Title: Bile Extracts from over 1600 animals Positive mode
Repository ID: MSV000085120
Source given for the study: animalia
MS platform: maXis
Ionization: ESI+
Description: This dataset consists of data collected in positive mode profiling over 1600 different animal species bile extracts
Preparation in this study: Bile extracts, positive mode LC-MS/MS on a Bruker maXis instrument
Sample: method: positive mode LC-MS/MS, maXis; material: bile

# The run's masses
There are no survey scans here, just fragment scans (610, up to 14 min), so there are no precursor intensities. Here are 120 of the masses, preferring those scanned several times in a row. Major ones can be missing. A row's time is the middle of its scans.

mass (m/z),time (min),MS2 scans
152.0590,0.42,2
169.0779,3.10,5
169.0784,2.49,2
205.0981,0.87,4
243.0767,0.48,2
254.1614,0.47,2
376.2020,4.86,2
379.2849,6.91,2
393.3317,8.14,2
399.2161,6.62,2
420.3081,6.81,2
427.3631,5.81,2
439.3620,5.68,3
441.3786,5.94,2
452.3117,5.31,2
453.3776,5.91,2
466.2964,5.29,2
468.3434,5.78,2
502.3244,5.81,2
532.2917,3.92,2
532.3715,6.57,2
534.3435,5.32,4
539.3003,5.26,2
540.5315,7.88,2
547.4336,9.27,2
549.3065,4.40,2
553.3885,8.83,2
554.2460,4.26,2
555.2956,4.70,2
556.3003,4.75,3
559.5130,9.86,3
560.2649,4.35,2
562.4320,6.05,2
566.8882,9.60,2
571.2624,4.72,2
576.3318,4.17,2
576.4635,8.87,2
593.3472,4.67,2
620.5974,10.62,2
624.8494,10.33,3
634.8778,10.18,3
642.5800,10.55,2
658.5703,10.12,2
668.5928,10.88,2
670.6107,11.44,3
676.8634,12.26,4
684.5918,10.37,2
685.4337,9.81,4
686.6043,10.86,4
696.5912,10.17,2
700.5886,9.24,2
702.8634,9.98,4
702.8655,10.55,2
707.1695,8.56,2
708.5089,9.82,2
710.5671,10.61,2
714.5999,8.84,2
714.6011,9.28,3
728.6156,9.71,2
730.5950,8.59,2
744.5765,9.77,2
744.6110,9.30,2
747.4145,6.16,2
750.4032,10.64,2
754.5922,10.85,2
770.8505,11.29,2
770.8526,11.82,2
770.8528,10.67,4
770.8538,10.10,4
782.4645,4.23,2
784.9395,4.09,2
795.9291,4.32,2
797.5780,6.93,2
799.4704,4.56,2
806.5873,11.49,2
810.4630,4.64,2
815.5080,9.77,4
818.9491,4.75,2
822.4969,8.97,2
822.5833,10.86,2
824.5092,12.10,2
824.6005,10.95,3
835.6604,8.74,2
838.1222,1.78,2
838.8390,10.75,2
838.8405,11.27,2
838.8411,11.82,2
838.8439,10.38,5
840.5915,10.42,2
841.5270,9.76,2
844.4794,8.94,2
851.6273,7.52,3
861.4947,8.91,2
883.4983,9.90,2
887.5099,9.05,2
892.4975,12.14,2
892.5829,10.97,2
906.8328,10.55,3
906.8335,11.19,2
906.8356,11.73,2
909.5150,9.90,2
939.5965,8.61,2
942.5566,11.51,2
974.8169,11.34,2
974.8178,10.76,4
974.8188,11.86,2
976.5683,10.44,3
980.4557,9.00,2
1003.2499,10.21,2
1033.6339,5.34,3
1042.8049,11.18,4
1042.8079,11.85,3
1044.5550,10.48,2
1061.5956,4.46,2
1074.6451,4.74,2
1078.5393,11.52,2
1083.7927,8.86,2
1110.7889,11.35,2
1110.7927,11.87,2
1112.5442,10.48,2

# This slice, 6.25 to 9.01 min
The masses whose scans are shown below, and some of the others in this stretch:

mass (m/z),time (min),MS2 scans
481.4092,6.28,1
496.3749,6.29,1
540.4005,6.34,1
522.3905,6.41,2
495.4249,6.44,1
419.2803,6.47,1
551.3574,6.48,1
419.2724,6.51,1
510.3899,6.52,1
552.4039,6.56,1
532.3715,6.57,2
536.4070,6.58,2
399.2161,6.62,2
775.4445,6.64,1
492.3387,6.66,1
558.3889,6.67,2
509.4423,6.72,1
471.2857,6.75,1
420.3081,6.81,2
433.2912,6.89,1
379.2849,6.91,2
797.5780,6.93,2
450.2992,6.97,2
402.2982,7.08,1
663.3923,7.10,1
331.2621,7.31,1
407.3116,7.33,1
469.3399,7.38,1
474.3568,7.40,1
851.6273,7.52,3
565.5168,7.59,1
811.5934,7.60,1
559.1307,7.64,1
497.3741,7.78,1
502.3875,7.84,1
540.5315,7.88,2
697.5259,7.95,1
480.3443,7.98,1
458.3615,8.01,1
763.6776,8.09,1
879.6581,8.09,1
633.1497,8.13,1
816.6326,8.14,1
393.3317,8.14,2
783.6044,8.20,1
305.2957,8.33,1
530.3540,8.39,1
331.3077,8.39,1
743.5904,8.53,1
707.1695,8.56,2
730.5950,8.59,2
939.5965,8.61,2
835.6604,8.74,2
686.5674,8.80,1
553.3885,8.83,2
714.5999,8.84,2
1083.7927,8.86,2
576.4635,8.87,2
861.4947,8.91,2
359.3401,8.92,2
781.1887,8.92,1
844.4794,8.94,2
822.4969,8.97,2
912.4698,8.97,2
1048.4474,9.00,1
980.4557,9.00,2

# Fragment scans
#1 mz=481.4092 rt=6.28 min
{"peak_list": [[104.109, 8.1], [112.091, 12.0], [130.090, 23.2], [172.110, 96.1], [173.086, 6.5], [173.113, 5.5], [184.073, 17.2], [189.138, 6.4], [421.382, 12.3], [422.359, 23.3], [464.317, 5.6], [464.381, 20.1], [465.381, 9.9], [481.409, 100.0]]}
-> Neutral losses: NH3 to 464.381. Formula candidates: C27H53N4O3+ 0.73. Under C27H53N4O3+: fragment formulas: 465.381 C26H49N4O3+, 464.381 C27H50N3O3+, 421.382 C26H49N2O2+, 189.138 C12H17N2+, 104.109 C5H14NO+. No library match.

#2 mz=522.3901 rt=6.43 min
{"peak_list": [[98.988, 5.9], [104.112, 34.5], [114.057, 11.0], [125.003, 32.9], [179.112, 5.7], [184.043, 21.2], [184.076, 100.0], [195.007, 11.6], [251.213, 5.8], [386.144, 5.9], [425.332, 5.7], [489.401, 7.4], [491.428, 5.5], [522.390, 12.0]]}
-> Tentative composition C27H57NO6P+.

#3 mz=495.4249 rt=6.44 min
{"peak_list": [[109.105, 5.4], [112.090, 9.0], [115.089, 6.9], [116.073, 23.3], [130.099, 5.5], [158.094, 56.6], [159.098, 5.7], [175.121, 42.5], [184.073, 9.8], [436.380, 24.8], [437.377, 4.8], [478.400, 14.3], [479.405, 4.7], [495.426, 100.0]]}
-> C28H55N4O3+; most likely C28H54N4O3 as [M+H]+. No structure assigned. Estimated probability 0.97. Class: Carboxylic acids and derivatives.
Fragment ions:
  115.089 = C5H11N2O+
  175.121 = C6H15N4O2+
  436.380 = C27H50NO3+ (loss of CH5N3)
  437.377 = C26H49N2O3+ (loss of C2H6N2)
  478.400 = C28H52N3O3+ (loss of NH3)
  495.426 = C28H55N4O3+ (precursor)

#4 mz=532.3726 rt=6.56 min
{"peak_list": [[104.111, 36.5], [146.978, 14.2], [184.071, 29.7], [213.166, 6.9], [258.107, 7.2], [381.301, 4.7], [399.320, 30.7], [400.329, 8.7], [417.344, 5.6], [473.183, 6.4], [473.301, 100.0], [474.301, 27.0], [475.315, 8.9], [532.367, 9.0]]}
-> Tentatively the lipid LPC O-18:0 (C26H56NO6P, [M+Na]+). Estimated probability 0.52.
Fragment ions:
  213.166 = C16H21+
  473.301 = C23H47NaO6P+ (loss of C3H9N)
  474.301 = C22H46NNaO6P+ (loss of C4H10)
  475.315 = C23H49NaO6P+ (loss of C3H7N)

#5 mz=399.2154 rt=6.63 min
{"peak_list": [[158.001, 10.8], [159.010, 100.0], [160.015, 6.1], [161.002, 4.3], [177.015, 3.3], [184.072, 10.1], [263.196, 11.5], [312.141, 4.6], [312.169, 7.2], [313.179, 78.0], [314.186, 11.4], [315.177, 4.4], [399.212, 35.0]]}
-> Tentative composition C19H36NaO5S+. Estimated probability 0.71.

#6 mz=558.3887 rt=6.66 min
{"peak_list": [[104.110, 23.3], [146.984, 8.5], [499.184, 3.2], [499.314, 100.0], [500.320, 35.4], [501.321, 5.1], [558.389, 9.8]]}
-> C28H58NNaO6P+; most likely C28H58NO6P as [M+Na]+. No structure assigned. Estimated probability 0.91. Class: Glycerophospholipids.
Fragment ions:
  499.314 = C25H49NaO6P+ (loss of C3H9N)
  558.389 = C28H58NNaO6P+ (precursor)

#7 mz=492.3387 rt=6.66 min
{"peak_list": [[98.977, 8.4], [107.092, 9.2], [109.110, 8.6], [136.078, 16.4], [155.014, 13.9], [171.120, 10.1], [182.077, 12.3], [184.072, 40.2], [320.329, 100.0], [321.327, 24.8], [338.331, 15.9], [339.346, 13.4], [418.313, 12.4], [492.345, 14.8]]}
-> Tentative composition C25H51NO6P+. A better scan would help confirm this. Estimated probability 0.72.
Fragment ions:
  136.078 = C8H10NO+
  184.072 = C5H15NO4P+
  320.329 = C22H42N+
  492.345 = C25H51NO6P+ (precursor)

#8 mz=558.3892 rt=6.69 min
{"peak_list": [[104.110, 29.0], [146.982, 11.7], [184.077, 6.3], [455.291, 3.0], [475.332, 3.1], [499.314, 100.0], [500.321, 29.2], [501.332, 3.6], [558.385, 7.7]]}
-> C28H58NNaO6P+; most likely C28H58NO6P as [M+Na]+. No structure assigned. Estimated probability 0.90. Class: Glycerophospholipids.
Fragment ions:
  146.982 = C2H5NaO4P+
  499.314 = C25H49NaO6P+ (loss of C3H9N)
  558.385 = C28H58NNaO6P+ (precursor)

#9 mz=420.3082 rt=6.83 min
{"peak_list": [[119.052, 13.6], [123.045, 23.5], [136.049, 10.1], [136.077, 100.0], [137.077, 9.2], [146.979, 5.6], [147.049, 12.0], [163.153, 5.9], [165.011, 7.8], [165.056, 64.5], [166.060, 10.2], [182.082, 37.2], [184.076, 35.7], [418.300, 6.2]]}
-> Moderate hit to Tyr-C16:0, O=C(O)C(Cc1ccc(O)cc1)NC(=O)CCCCCCCCCCCCCCC; C25H41NO4 as [M+H]+. The formula is firmer than the structure. Branching and double-bond position are not determined by this spectrum. Compound class: Carboxylic acids and derivatives.
Fragment ions:
  123.045 = C7H7O2+
  136.077 = C8H10NO+
  165.056 = C9H9O3+
  182.082 = C9H12NO3+

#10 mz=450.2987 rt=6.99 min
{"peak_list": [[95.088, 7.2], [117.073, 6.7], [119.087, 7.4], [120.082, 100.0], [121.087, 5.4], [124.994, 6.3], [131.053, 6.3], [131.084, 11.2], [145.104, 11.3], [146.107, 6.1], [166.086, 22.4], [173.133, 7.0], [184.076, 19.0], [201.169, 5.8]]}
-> Tentatively the lipid FA 20:5 amide of phenylalanine (C29H39NO3, [M+H]+). Estimated probability 0.64.
Fragment ions:
  95.088 = C7H11+
  119.087 = C9H11+
  120.082 = C8H10N+
  166.086 = C9H12NO2+
  173.133 = C13H17+
  184.076 = C12H10NO+

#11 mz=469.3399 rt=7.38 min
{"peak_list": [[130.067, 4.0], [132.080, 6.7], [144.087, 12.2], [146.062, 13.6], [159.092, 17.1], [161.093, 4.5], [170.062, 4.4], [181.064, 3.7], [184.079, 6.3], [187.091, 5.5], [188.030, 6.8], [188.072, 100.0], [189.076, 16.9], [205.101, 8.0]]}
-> Ion formula C29H45N2O3+; adduct and structure open. Estimated probability 1.00. Class: Carboxylic acids and derivatives.
Fragment ions:
  132.080 = C9H10N+
  146.062 = C9H8NO+
  159.092 = C10H11N2+
  161.093 = C6H13N2O3+
  170.062 = C11H8NO+
  188.072 = C11H10NO2+
  205.101 = C16H13+

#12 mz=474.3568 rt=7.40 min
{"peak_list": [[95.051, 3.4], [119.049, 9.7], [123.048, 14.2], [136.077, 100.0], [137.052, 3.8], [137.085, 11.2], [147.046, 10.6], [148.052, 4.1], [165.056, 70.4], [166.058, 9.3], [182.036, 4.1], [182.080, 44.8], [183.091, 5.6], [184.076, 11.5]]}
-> Ion formula C29H48NO4+; adduct and structure open. Estimated probability 1.00. Class: Carboxylic acids and derivatives.
Fragment ions:
  119.049 = C8H7O+
  136.077 = C8H10NO+
  147.046 = C9H7O2+
  165.056 = C9H9O3+
  182.080 = C9H12NO3+
  184.076 = C12H10NO+

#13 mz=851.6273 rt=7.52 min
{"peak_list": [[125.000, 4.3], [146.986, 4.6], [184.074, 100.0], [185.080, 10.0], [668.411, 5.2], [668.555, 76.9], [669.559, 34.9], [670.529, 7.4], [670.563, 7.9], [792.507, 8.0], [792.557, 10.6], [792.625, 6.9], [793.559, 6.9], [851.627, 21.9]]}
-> Tentative composition C48H88N2O8P+. Another ion of the same compound would help confirm this. Estimated probability 0.74.
Fragment ions:
  146.986 = C4H4O4P+
  792.557 = C45H79NO8P+ (loss of C3H9N)
  792.625 = C47H87NO6P+ (loss of CHNO2)
  793.559 = C44H78N2O8P+ (loss of C4H10)
  851.627 = C48H88N2O8P+ (precursor)

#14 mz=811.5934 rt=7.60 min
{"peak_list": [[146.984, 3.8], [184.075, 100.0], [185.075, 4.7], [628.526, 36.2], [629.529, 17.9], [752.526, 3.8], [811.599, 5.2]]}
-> Formula C43H85N2O8P ([M+Na]+), rings plus double bonds: 3. No structure assigned.

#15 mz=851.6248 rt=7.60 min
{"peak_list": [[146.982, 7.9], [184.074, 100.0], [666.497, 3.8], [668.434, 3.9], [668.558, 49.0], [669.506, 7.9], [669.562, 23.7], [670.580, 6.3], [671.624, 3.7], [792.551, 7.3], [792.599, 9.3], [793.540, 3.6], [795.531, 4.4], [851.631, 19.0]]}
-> C48H88N2O8P+; most likely C48H84NO8P as [M+NH4]+. No structure assigned. Estimated probability 0.76.
Fragment ions:
  184.074 = C5H15NO4P+
  670.580 = C43H76NO4+
  792.551 = C45H79NO8P+ (loss of C3H9N)
  792.599 = C46H83NO7P+ (loss of C2H5NO)
  851.631 = C48H88N2O8P+ (precursor)

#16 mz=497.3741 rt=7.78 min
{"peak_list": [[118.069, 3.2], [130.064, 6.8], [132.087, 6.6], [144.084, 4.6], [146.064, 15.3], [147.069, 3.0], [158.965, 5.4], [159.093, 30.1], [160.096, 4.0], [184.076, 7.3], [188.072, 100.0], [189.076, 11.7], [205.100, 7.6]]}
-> Ion formula C31H49N2O3+; adduct and structure open. Estimated probability 1.00. Class: Carboxylic acids and derivatives.
Fragment ions:
  130.064 = C9H8N+
  159.093 = C10H11N2+
  184.076 = C12H10NO+
  188.072 = C11H10NO2+

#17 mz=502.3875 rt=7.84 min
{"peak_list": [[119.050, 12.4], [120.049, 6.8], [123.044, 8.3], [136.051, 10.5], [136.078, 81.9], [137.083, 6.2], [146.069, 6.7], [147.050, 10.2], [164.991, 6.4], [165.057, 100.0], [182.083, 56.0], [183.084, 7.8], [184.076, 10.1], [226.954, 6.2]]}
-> Ion formula C31H52NO4+; adduct and structure open. Estimated probability 1.00. Class: Carboxylic acids and derivatives.
Fragment ions:
  119.050 = C8H7O+
  123.044 = C7H7O2+
  165.057 = C9H9O3+
  182.083 = C9H12NO3+
  184.076 = C12H10NO+

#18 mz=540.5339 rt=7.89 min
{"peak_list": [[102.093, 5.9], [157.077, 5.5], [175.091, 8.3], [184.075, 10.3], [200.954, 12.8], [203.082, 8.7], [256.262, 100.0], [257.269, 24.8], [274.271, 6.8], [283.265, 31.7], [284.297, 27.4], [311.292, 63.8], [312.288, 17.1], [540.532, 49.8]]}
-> Tentative composition C34H70NO3+. A better scan would help confirm this. Estimated probability 0.76.
Fragment ions:
  102.093 = C5H12NO+
  256.262 = C16H34NO+
  283.265 = C18H35O2+
  284.297 = C18H38NO+
  312.288 = C19H38NO2+
  540.532 = C34H70NO3+ (precursor)

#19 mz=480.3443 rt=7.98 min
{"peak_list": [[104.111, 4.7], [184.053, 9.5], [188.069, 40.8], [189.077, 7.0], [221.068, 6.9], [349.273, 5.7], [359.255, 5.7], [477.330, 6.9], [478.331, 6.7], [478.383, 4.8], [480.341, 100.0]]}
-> Tentatively the lipid FA 20:1 amide of phenylalanine (C29H47NO3, [M+Na]+). Another ion of the same compound would help confirm this. Estimated probability 0.52.

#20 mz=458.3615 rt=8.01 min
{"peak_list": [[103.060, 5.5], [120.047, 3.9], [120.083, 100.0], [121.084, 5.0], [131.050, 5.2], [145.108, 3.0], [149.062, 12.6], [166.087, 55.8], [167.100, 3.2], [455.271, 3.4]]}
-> Elutes with scan 19, and together they fit one molecule, C29H47NO3, as [M+Na]+ there and [M+H]+ here. So this ion is probably C29H48NO3+.

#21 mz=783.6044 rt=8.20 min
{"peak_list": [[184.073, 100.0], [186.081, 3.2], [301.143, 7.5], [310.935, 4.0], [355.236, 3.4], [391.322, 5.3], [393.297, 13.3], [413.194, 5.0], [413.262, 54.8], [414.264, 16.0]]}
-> Tentatively the lipid SM 39:4;O3 (C44H83N2O7P, [M+H]+). Estimated probability 0.56.
Fragment ions:
  184.073 = C5H15NO4P+

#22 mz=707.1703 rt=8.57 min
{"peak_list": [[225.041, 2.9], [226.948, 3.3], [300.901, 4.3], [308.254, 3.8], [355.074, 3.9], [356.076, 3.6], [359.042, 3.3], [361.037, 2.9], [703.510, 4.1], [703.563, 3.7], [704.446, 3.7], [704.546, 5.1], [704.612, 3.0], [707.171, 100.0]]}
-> Reads as siloxane background ion. A better scan would help confirm this. Estimated probability 0.93.

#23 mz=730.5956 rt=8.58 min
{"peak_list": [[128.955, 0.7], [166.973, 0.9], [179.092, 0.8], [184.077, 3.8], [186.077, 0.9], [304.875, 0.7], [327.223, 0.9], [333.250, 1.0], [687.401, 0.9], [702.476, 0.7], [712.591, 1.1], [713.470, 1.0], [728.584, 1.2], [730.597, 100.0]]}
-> Tentative composition C41H82N2O6P+. The selected precursor is its M+1 isotope peak.

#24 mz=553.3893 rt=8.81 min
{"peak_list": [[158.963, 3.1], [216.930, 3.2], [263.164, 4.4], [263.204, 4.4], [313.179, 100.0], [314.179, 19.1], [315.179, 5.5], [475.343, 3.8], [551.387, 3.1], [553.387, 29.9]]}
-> Tentative composition C30H58NaO5S+. Estimated probability 0.71.
Candidates for C30H58O5S [M+Na]+, with the chance of each:
  Didodecyl 3,3'-sulphinylbispropionate, CCCCCCCCCCCCOC(=O)CC[S+]([O-])CCC(=O)OCCCCCCCCCCCC: 0.37
  not listed: 0.63
Fragment ions:
  313.179 = C15H30NaO3S+
  553.387 = C30H58NaO5S+ (precursor)

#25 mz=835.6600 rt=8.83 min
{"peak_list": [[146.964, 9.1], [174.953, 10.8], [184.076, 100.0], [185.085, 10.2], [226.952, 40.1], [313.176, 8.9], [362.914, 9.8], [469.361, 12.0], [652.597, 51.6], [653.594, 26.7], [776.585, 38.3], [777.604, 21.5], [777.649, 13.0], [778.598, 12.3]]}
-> Tentative composition C47H93N2NaO6P+. A better scan would help confirm this. Estimated probability 0.85.
Fragment ions:
  777.649 = C46H91NaO5P+ (loss of CH2N2O)

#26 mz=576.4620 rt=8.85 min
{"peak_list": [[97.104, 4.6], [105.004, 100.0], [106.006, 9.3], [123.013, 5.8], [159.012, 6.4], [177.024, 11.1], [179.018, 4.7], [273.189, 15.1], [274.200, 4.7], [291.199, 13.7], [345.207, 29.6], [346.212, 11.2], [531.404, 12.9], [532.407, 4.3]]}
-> Tentative composition C32H66NO5S+. Some main peaks are unassigned, so the spectrum may be mixed.

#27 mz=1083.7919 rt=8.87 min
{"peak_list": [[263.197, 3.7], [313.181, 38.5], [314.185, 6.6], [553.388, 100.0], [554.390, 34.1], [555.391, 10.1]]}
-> Ion formula C60H116NaO10S2+; adduct and structure open. Another ion of the same compound would help confirm this. Some main peaks are unassigned, so the spectrum may be mixed.

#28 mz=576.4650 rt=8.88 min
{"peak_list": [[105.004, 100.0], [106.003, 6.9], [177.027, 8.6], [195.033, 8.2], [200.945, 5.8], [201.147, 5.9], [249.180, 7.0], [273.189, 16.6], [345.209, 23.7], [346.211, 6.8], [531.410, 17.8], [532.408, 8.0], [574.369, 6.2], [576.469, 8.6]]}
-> Tentative composition C32H66NO5S+. A better scan would help confirm this. Some main peaks are unassigned, so the spectrum may be mixed.

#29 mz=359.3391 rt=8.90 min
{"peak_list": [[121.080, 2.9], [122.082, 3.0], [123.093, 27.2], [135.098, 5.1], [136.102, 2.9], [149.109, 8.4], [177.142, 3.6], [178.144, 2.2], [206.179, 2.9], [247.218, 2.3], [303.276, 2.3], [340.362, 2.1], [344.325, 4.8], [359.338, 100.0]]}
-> By mass alone: 123.093 C7H11N2+. Formula candidates: C24H43N2+ 0.09. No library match.

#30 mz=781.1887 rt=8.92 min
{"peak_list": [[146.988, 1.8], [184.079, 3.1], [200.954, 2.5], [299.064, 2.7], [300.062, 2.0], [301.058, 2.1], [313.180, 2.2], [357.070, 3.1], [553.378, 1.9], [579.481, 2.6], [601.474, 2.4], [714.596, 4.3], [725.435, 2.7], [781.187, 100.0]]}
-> Reads as siloxane background ion. A better scan would help confirm this. Estimated probability 0.92.

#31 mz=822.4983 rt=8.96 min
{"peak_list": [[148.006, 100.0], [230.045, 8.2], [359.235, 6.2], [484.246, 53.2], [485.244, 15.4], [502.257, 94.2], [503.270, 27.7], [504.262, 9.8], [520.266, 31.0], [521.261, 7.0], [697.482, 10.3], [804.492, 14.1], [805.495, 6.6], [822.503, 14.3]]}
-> Tentatively the lipid PC 38:9 (C46H74NO8P, [M+Na]+). Another ion of the same compound would help confirm this. Estimated probability 0.66.
Fragment ions:
  804.492 = C46H72NNaO7P+ (loss of H2O)
  822.503 = C46H74NNaO8P+ (precursor)

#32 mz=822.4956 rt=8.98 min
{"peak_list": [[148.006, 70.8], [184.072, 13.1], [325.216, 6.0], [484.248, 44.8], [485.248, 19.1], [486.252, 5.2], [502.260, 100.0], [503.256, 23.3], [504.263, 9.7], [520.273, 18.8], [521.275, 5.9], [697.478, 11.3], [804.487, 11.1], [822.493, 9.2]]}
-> Tentatively the lipid PC 38:9 (C46H74NO8P, [M+Na]+). Another ion of the same compound would help confirm this. Estimated probability 0.53.
Fragment ions:
  804.487 = C46H72NNaO7P+ (loss of H2O)

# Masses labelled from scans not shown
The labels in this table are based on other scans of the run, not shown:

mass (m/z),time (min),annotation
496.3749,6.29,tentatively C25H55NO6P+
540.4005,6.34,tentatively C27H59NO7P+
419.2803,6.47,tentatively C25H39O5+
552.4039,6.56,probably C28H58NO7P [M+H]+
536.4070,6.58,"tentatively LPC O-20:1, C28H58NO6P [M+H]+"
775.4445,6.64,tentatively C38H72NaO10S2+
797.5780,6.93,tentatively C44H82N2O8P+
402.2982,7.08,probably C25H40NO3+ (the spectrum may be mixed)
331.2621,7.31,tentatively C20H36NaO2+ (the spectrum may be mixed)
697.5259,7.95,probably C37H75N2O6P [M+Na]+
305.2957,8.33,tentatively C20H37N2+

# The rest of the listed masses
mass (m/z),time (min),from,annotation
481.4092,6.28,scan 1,unlabelled
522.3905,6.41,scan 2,tentatively C27H57NO6P+
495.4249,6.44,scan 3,probably C28H54N4O3 [M+H]+
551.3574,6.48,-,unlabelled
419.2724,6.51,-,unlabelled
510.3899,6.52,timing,probably [M+H]+ of the molecule that gives 532.3715 (tentatively LPC O-18:0)
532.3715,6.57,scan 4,"tentatively LPC O-18:0, C26H56NO6P [M+Na]+"
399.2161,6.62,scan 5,tentatively C19H36NaO5S+
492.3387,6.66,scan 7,tentatively C25H51NO6P+
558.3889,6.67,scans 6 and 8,probably C28H58NO6P [M+Na]+
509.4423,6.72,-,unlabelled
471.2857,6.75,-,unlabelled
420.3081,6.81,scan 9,"tentatively Tyr-C16:0 or an isomer, C25H41NO4 [M+H]+"
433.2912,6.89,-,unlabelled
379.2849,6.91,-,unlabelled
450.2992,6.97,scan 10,"tentatively FA 20:5 amide of phenylalanine, C29H39NO3 [M+H]+"
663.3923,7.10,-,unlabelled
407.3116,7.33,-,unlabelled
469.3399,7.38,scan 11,C29H45N2O3+
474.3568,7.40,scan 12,C29H48NO4+
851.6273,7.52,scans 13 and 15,probably C48H84NO8P [M+NH4]+
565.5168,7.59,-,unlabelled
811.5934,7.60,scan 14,probably C43H85N2O8P [M+Na]+
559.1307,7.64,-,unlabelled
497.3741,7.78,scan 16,C31H49N2O3+
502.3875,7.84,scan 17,C31H52NO4+
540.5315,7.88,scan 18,tentatively C34H70NO3+
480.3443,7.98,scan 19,"tentatively FA 20:1 amide of phenylalanine, C29H47NO3 [M+Na]+"
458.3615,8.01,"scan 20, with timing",probably [M+H]+ of the molecule that gives 480.3443 (tentatively FA 20:1 amide of phenylalanine)
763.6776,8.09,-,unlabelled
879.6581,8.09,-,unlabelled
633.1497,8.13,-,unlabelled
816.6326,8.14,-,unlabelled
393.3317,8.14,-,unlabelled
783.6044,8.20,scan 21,"tentatively SM 39:4;O3, C44H83N2O7P [M+H]+"
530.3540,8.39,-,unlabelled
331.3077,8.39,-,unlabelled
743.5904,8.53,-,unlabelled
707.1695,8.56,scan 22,probably a siloxane background ion
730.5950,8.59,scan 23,perhaps an isotope peak of C41H82N2O6P+
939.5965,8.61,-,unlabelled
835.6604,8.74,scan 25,tentatively C47H93N2NaO6P+
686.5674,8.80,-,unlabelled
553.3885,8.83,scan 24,tentatively C30H58NaO5S+
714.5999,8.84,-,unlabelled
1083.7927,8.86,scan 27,probably C60H116NaO10S2+ (the spectrum may be mixed)
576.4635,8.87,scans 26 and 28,tentatively C32H66NO5S+ (the spectrum may be mixed)
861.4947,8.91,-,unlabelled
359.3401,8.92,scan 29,unlabelled
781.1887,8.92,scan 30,probably a siloxane background ion
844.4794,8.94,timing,probably [M+2Na-H]+ of the molecule that gives 822.4969 (tentatively PC 38:9)
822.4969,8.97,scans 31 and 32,"tentatively PC 38:9, C46H74NO8P [M+Na]+"
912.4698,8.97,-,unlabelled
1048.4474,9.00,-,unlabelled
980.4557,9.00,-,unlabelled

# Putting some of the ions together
- At 6.57 min, 2 masses probably come from one molecule, tentatively LPC O-18:0 (C26H56NO6P): 532.3715 [M+Na]+ and 510.3899 [M+H]+.
- At 7.98 min, 2 masses probably come from one molecule, tentatively FA 20:1 amide of phenylalanine (C29H47NO3): 480.3443 [M+Na]+ and 458.3615 [M+H]+.
- At 8.97 min, 2 masses probably come from one molecule, tentatively PC 38:9 (C46H74NO8P): 822.4969 [M+Na]+ and 844.4794 [M+2Na-H]+.